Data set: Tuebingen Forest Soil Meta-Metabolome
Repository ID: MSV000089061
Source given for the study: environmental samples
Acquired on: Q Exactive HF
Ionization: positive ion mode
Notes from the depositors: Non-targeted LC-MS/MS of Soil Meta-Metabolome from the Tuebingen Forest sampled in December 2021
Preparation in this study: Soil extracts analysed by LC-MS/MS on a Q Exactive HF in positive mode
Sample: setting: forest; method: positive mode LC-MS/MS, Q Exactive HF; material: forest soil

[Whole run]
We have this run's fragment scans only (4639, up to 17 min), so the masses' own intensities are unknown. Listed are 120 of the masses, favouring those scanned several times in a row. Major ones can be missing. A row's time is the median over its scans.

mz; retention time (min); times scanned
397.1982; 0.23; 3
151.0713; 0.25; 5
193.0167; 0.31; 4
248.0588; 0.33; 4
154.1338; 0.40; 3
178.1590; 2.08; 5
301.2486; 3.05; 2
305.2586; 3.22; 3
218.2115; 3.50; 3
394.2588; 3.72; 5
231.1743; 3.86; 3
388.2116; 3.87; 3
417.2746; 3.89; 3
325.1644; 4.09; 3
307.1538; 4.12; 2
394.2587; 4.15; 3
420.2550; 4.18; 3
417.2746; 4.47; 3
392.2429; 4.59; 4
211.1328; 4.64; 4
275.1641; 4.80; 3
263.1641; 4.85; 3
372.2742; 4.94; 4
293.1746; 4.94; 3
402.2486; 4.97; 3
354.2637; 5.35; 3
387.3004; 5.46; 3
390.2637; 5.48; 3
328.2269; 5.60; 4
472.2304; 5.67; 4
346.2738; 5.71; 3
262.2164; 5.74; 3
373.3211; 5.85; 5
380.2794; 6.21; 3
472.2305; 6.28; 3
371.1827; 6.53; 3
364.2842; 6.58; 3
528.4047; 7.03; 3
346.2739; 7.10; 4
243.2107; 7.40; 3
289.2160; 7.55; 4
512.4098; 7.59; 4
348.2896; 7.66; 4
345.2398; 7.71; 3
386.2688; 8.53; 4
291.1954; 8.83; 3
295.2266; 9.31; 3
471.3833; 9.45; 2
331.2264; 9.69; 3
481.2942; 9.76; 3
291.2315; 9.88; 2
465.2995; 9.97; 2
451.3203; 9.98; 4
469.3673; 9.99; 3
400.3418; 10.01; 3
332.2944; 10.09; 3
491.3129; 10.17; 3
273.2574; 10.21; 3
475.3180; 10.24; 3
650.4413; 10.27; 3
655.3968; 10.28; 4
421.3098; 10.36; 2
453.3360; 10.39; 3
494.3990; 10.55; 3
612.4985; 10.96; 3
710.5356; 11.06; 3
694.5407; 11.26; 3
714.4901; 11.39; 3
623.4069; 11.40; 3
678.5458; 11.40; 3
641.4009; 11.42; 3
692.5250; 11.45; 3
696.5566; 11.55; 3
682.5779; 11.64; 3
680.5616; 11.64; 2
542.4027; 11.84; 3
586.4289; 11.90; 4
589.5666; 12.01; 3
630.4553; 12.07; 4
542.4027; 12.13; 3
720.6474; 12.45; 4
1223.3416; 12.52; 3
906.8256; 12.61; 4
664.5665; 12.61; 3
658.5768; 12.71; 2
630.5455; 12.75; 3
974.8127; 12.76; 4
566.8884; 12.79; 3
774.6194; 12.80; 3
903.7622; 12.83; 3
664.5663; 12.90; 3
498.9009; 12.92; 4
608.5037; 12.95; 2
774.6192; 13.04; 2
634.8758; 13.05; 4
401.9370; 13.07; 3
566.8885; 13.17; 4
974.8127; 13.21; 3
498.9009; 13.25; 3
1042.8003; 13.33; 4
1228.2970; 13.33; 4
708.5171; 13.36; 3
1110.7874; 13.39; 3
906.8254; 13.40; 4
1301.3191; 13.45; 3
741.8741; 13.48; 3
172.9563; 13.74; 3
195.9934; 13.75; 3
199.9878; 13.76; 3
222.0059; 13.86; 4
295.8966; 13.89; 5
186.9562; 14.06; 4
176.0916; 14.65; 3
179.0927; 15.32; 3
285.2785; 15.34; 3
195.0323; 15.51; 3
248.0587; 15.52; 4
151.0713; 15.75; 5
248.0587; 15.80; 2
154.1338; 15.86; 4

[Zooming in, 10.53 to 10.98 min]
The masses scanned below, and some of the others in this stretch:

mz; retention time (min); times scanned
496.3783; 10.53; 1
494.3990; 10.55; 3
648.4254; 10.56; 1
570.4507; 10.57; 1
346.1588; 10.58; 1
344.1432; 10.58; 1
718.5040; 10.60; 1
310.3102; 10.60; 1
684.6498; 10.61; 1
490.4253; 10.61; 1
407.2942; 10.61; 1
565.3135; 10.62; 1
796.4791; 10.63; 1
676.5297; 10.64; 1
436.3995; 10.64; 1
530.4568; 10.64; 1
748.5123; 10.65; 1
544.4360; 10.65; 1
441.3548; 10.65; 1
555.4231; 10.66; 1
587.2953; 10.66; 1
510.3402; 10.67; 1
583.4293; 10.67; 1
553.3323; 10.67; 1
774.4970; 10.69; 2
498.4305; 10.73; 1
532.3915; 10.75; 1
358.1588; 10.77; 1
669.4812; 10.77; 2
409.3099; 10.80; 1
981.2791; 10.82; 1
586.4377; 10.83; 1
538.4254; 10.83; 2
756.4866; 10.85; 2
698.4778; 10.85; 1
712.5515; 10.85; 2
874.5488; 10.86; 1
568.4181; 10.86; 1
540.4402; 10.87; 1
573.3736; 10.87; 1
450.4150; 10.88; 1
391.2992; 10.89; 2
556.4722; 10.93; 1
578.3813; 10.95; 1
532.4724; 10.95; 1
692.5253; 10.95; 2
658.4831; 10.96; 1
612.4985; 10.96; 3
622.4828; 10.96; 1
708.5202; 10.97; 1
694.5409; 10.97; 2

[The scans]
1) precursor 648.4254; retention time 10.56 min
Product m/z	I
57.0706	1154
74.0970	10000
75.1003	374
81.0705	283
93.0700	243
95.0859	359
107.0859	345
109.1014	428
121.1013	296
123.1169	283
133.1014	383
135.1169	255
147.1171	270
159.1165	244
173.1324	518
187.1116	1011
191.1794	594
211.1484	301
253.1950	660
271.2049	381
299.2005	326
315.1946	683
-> The ion is C40H58NO6+. Likely class: Prenol lipids.
Peaks:
m/z 57.0706 C4H9+
m/z 109.1014 C8H13+
m/z 187.1116 C13H15O+
m/z 191.1794 C14H23+
m/z 253.1950 C19H25+

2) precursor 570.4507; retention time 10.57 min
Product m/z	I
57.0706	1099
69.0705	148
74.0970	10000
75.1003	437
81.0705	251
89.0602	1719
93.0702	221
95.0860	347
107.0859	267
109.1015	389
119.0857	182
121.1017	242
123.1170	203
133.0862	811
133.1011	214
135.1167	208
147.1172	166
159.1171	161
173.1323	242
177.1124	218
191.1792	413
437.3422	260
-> Tentative formulas, best first: C36H60NO4+, score 0.72. Under C36H60NO4+: assigned ions: 191.1792 C14H23+, 57.0706 C4H9+. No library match.

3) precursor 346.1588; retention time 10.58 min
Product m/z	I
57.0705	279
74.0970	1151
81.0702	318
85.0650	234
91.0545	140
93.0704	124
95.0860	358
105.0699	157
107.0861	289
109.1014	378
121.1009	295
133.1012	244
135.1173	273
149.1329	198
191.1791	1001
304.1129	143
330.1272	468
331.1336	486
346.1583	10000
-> Precursor loses C3H6 to 304.1129. By mass alone: 149.1329 C11H17+, 109.1014 C8H13+, 107.0861 C8H11+, 105.0699 C8H9+, 95.0860 C7H11+, 93.0704 C7H9+, 91.0545 C7H7+, 85.0650 C5H9O+, 81.0702 C6H9+, 74.0970 C4H12N+. No formula scored well. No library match.

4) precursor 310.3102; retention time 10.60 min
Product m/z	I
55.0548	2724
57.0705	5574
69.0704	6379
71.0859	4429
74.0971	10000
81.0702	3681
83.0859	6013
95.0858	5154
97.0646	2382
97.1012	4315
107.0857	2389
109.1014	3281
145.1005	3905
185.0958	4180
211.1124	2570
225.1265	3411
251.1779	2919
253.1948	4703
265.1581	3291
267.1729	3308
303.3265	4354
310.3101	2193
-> Tentative composition C20H40NO+.
Peaks:
m/z 55.0548 C4H7+
m/z 57.0705 C4H9+
m/z 69.0704 C5H9+
m/z 71.0859 C5H11+
m/z 74.0971 C4H12N+
m/z 81.0702 C6H9+
m/z 83.0859 C6H11+
m/z 95.0858 C7H11+
m/z 97.0646 C6H9O+
m/z 97.1012 C7H13+
m/z 107.0857 C8H11+
m/z 109.1014 C8H13+
m/z 310.3101 precursor

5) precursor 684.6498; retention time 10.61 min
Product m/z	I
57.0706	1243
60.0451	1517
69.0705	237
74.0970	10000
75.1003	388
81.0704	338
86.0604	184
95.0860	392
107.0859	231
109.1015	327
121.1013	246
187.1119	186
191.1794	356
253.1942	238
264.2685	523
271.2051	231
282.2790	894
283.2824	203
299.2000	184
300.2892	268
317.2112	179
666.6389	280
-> C42H86NO5+; most likely C42H85NO5 as [M+H]+. No structure assigned.
Peaks:
m/z 57.0706 C4H9+
m/z 60.0451 C2H6NO+
m/z 74.0970 C4H12N+
m/z 264.2685 C18H34N+
m/z 282.2790 C18H36NO+

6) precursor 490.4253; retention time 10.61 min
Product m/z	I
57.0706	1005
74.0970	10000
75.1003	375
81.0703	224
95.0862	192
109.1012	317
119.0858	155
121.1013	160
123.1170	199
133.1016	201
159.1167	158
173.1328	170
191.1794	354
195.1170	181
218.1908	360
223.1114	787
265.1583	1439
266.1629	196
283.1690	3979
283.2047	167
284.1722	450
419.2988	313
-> The ion is C31H56NO3+.
Peaks:
m/z 57.0706 C4H9+

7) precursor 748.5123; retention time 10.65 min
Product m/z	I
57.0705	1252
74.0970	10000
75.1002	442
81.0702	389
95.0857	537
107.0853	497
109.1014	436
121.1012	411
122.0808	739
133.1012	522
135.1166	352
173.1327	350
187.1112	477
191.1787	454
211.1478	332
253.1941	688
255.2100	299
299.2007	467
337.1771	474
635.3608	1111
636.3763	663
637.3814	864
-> By mass alone: 95.0857 C7H11+, 74.0970 C4H12N+. Tentative formulas, best first: C39H75NO10P+, score 0.48. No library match.

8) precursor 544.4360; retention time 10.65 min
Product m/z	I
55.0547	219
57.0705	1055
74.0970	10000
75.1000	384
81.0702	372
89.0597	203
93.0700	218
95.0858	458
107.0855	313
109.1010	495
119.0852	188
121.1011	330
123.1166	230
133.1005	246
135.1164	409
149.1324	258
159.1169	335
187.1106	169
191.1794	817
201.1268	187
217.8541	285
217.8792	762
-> The ion is C34H58NO4+.
Peaks:
m/z 57.0705 C4H9+
m/z 95.0858 C7H11+
m/z 109.1010 C8H13+
m/z 191.1794 C14H23+

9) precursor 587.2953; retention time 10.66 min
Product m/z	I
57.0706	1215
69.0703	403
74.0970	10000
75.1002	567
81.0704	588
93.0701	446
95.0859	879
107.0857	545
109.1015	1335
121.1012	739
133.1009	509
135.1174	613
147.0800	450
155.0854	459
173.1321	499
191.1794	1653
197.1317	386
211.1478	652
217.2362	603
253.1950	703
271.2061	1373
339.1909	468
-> By mass alone: 109.1015 C8H13+, 107.0857 C8H11+, 95.0859 C7H11+, 81.0704 C6H9+, 74.0970 C4H12N+. No formula scored well. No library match.

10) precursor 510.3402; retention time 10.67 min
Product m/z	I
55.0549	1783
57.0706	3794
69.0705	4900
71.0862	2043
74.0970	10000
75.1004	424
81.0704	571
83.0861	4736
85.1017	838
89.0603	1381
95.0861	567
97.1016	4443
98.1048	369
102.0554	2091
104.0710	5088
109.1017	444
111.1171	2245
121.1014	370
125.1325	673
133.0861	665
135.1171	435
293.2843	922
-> By mass alone: 125.1325 C9H17+, 111.1171 C8H15+, 104.0710 C4H10NO2+, 102.0554 C4H8NO2+, 97.1016 C7H13+, 95.0861 C7H11+, 89.0603 C4H9O2+, 85.1017 C6H13+, 83.0861 C6H11+, 81.0704 C6H9+, 74.0970 C4H12N+. No formula scored well. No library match.

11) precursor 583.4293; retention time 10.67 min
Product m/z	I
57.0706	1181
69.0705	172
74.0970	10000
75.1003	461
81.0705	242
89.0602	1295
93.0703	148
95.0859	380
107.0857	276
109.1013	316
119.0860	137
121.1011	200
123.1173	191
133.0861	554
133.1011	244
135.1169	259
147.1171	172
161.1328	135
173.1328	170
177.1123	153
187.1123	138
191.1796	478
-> By mass alone: 89.0602 C4H9O2+, 74.0970 C4H12N+. No formula scored well. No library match.

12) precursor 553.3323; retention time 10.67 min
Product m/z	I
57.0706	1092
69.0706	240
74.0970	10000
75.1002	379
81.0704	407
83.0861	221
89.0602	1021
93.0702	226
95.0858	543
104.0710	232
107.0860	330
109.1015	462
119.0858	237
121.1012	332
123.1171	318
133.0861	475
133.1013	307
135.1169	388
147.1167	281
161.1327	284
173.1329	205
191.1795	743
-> By mass alone: 95.0858 C7H11+, 89.0602 C4H9O2+, 74.0970 C4H12N+. Tentative formulas, best first: C25H49N2O11+, score 0.11. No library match.

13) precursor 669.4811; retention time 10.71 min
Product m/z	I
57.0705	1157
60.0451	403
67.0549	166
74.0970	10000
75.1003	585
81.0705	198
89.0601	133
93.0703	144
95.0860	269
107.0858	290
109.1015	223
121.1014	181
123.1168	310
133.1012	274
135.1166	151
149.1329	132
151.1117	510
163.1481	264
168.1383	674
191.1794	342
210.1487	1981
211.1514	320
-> By mass alone: 168.1383 C10H18NO+, 151.1117 C10H15O+, 74.0970 C4H12N+. Tentative formulas, best first: C33H70N2O9P+, score 0.16. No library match.

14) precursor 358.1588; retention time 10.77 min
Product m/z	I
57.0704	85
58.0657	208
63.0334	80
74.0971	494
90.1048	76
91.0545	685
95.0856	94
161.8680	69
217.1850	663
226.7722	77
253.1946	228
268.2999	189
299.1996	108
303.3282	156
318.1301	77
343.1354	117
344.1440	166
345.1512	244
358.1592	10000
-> By mass alone: 95.0856 C7H11+, 91.0545 C7H7+, 58.0657 C3H8N+, 57.0704 C4H9+. No formula scored well. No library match.

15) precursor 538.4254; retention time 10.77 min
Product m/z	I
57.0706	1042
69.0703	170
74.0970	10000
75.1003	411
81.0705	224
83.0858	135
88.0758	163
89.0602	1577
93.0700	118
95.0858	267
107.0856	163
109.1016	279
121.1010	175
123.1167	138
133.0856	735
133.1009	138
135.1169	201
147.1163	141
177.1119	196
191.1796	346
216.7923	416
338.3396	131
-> The ion is C35H56NO3+.
Peaks:
m/z 57.0706 C4H9+

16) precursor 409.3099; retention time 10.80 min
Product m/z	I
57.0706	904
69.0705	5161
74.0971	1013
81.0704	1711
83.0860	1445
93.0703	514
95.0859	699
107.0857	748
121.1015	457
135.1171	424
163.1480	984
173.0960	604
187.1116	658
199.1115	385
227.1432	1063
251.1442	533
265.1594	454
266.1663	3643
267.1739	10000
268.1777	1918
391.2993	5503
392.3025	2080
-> The ion is C28H41O2+.
Peaks:
m/z 57.0706 C4H9+
m/z 69.0705 C5H9+
m/z 81.0704 C6H9+
m/z 83.0860 C6H11+
m/z 93.0703 C7H9+
m/z 95.0859 C7H11+
m/z 107.0857 C8H11+
m/z 163.1480 C12H19+
m/z 173.0960 C12H13O+
m/z 187.1116 C13H15O+
m/z 227.1432 C16H19O+
m/z 251.1442 C18H19O+
m/z 265.1594 C19H21O+
m/z 266.1663 C19H22O+•
m/z 267.1739 C19H23O+
m/z 391.2993 C28H39O+ (loss of H2O)
Possible structures for C28H40O2 [M+H]+ (probability):
CC(C)C(C)C=CC(C)C1CCC2=C3C=CC4=CC(=O)CCC4(C)C3(O)CCC21C: 0.10
CC(C)C(C)C=CC(C)C1CC(O)C2C3=C(CCC12C)C1(C)CCC=CC1=CC3=O (in silico): 0.04
CC(C)C(C)C=CC(C)C1CCC2(O)C3=CC=C4CC(=O)CCC4(C)C3=CCC12C (in silico): 0.03
something else: 0.83

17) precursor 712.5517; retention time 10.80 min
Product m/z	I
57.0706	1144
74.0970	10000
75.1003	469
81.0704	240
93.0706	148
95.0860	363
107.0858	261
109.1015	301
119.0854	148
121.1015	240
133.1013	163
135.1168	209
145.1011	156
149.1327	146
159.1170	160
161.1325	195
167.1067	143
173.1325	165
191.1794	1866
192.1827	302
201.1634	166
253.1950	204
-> By mass alone: 74.0970 C4H12N+. Tentative formulas, best first: C44H74NO6+, score 0.42. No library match.

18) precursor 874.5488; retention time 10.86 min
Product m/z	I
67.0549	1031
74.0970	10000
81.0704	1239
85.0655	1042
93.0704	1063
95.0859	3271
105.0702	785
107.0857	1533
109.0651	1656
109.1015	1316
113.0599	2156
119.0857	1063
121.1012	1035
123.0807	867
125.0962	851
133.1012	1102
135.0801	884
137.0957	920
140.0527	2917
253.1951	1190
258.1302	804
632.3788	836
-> By mass alone: 125.0962 C8H13O+, 123.0807 C8H11O+, 119.0857 C9H11+, 113.0599 C6H9O2+, 109.1015 C8H13+, 109.0651 C7H9O+, 107.0857 C8H11+, 105.0702 C8H9+, 95.0859 C7H11+, 93.0704 C7H9+, 81.0704 C6H9+, 74.0970 C4H12N+. No formula scored well. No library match.

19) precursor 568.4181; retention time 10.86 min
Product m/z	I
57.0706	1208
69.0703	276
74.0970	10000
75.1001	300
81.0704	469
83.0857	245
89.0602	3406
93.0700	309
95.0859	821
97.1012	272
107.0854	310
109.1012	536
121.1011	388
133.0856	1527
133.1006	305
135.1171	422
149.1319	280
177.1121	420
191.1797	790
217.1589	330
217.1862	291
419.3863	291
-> By mass alone: 109.1012 C8H13+, 95.0859 C7H11+, 89.0602 C4H9O2+, 74.0970 C4H12N+. No formula scored well. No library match.

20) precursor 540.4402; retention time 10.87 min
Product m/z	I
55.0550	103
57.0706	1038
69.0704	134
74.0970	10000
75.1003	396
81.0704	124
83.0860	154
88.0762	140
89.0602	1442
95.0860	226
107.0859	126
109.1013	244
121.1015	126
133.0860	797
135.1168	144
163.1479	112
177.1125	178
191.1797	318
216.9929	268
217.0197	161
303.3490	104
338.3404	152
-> Tentative composition C35H58NO3+.
Peaks:
m/z 57.0706 C4H9+
m/z 74.0970 C4H12N+

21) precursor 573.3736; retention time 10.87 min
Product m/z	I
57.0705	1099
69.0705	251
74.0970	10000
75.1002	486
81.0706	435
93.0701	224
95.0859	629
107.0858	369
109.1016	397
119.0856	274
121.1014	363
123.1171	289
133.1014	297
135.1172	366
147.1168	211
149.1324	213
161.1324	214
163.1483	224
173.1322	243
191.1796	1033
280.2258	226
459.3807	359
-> By mass alone: 95.0859 C7H11+, 74.0970 C4H12N+. Tentative formulas, best first: C29H53N2O9+, score 0.10. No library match.

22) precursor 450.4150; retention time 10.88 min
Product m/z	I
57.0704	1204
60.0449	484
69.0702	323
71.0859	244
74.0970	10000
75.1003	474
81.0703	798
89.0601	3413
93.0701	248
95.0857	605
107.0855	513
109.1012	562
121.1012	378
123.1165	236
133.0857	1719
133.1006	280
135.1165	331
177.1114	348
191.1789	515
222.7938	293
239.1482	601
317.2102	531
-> The ion is C25H56NO5+. A better scan would help confirm this.
Peaks:
m/z 57.0704 C4H9+
m/z 81.0703 C6H9+
m/z 95.0857 C7H11+
m/z 107.0855 C8H11+
m/z 109.1012 C8H13+
m/z 191.1789 C14H23+

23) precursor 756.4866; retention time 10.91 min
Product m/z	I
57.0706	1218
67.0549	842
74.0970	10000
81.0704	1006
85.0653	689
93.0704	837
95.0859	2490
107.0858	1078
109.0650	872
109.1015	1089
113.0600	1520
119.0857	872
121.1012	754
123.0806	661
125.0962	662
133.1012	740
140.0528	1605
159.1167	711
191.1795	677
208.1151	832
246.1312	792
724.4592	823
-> By mass alone: 125.0962 C8H13O+, 123.0806 C8H11O+, 119.0857 C9H11+, 113.0600 C6H9O2+, 109.1015 C8H13+, 109.0650 C7H9O+, 107.0858 C8H11+, 95.0859 C7H11+, 93.0704 C7H9+, 85.0653 C5H9O+, 81.0704 C6H9+, 74.0970 C4H12N+. No formula scored well. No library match.

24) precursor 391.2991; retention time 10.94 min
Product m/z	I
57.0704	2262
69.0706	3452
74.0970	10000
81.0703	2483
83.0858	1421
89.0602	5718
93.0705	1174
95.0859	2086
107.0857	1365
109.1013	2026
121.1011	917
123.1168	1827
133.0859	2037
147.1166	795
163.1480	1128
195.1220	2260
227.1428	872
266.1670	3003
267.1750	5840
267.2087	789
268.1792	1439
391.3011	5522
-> Tentative composition C28H39O+. Another ion of the same compound would help confirm this.
Peaks:
m/z 57.0704 C4H9+
m/z 69.0706 C5H9+
m/z 81.0703 C6H9+
m/z 83.0858 C6H11+
m/z 93.0705 C7H9+
m/z 95.0859 C7H11+
m/z 107.0857 C8H11+
m/z 109.1013 C8H13+
m/z 163.1480 C12H19+
m/z 227.1428 C16H19O+
m/z 266.1670 C19H22O+•
m/z 267.1750 C19H23O+
m/z 391.3011 precursor

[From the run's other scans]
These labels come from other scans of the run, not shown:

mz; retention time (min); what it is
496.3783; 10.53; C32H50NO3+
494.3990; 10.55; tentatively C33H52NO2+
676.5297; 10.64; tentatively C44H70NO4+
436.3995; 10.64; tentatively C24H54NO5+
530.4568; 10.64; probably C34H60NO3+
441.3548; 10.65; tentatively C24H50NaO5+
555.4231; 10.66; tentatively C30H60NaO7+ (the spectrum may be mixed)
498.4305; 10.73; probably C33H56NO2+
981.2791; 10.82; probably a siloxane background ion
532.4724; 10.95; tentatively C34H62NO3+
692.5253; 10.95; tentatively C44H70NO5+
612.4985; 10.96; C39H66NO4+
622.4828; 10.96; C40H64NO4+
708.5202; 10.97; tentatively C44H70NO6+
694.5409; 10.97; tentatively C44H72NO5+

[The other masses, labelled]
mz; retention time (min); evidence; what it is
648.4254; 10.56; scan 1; C40H58NO6+
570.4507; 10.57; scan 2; unassigned
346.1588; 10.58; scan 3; unassigned
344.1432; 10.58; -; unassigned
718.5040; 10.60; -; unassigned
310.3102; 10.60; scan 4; tentatively C20H40NO+
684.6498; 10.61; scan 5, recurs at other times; probably C42H85NO5 [M+H]+ (perhaps background, or a peak's tail)
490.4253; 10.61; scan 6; C31H56NO3+
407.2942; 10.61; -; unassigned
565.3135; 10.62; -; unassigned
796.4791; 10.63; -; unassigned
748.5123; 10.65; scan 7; unassigned
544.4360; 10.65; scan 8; C34H58NO4+
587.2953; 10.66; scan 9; unassigned
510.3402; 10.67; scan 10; unassigned
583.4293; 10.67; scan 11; unassigned
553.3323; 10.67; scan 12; unassigned
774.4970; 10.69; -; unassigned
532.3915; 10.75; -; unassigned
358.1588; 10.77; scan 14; unassigned
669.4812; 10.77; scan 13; unassigned
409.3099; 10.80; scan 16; C28H41O2+
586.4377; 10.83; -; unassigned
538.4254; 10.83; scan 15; C35H56NO3+
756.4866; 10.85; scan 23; unassigned
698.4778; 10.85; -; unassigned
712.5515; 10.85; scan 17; unassigned
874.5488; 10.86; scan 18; unassigned
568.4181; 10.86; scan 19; unassigned
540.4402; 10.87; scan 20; tentatively C35H58NO3+
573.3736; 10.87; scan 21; unassigned
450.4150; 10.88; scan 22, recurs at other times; probably C25H56NO5+ (perhaps background, or a peak's tail)
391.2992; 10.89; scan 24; tentatively C28H39O+
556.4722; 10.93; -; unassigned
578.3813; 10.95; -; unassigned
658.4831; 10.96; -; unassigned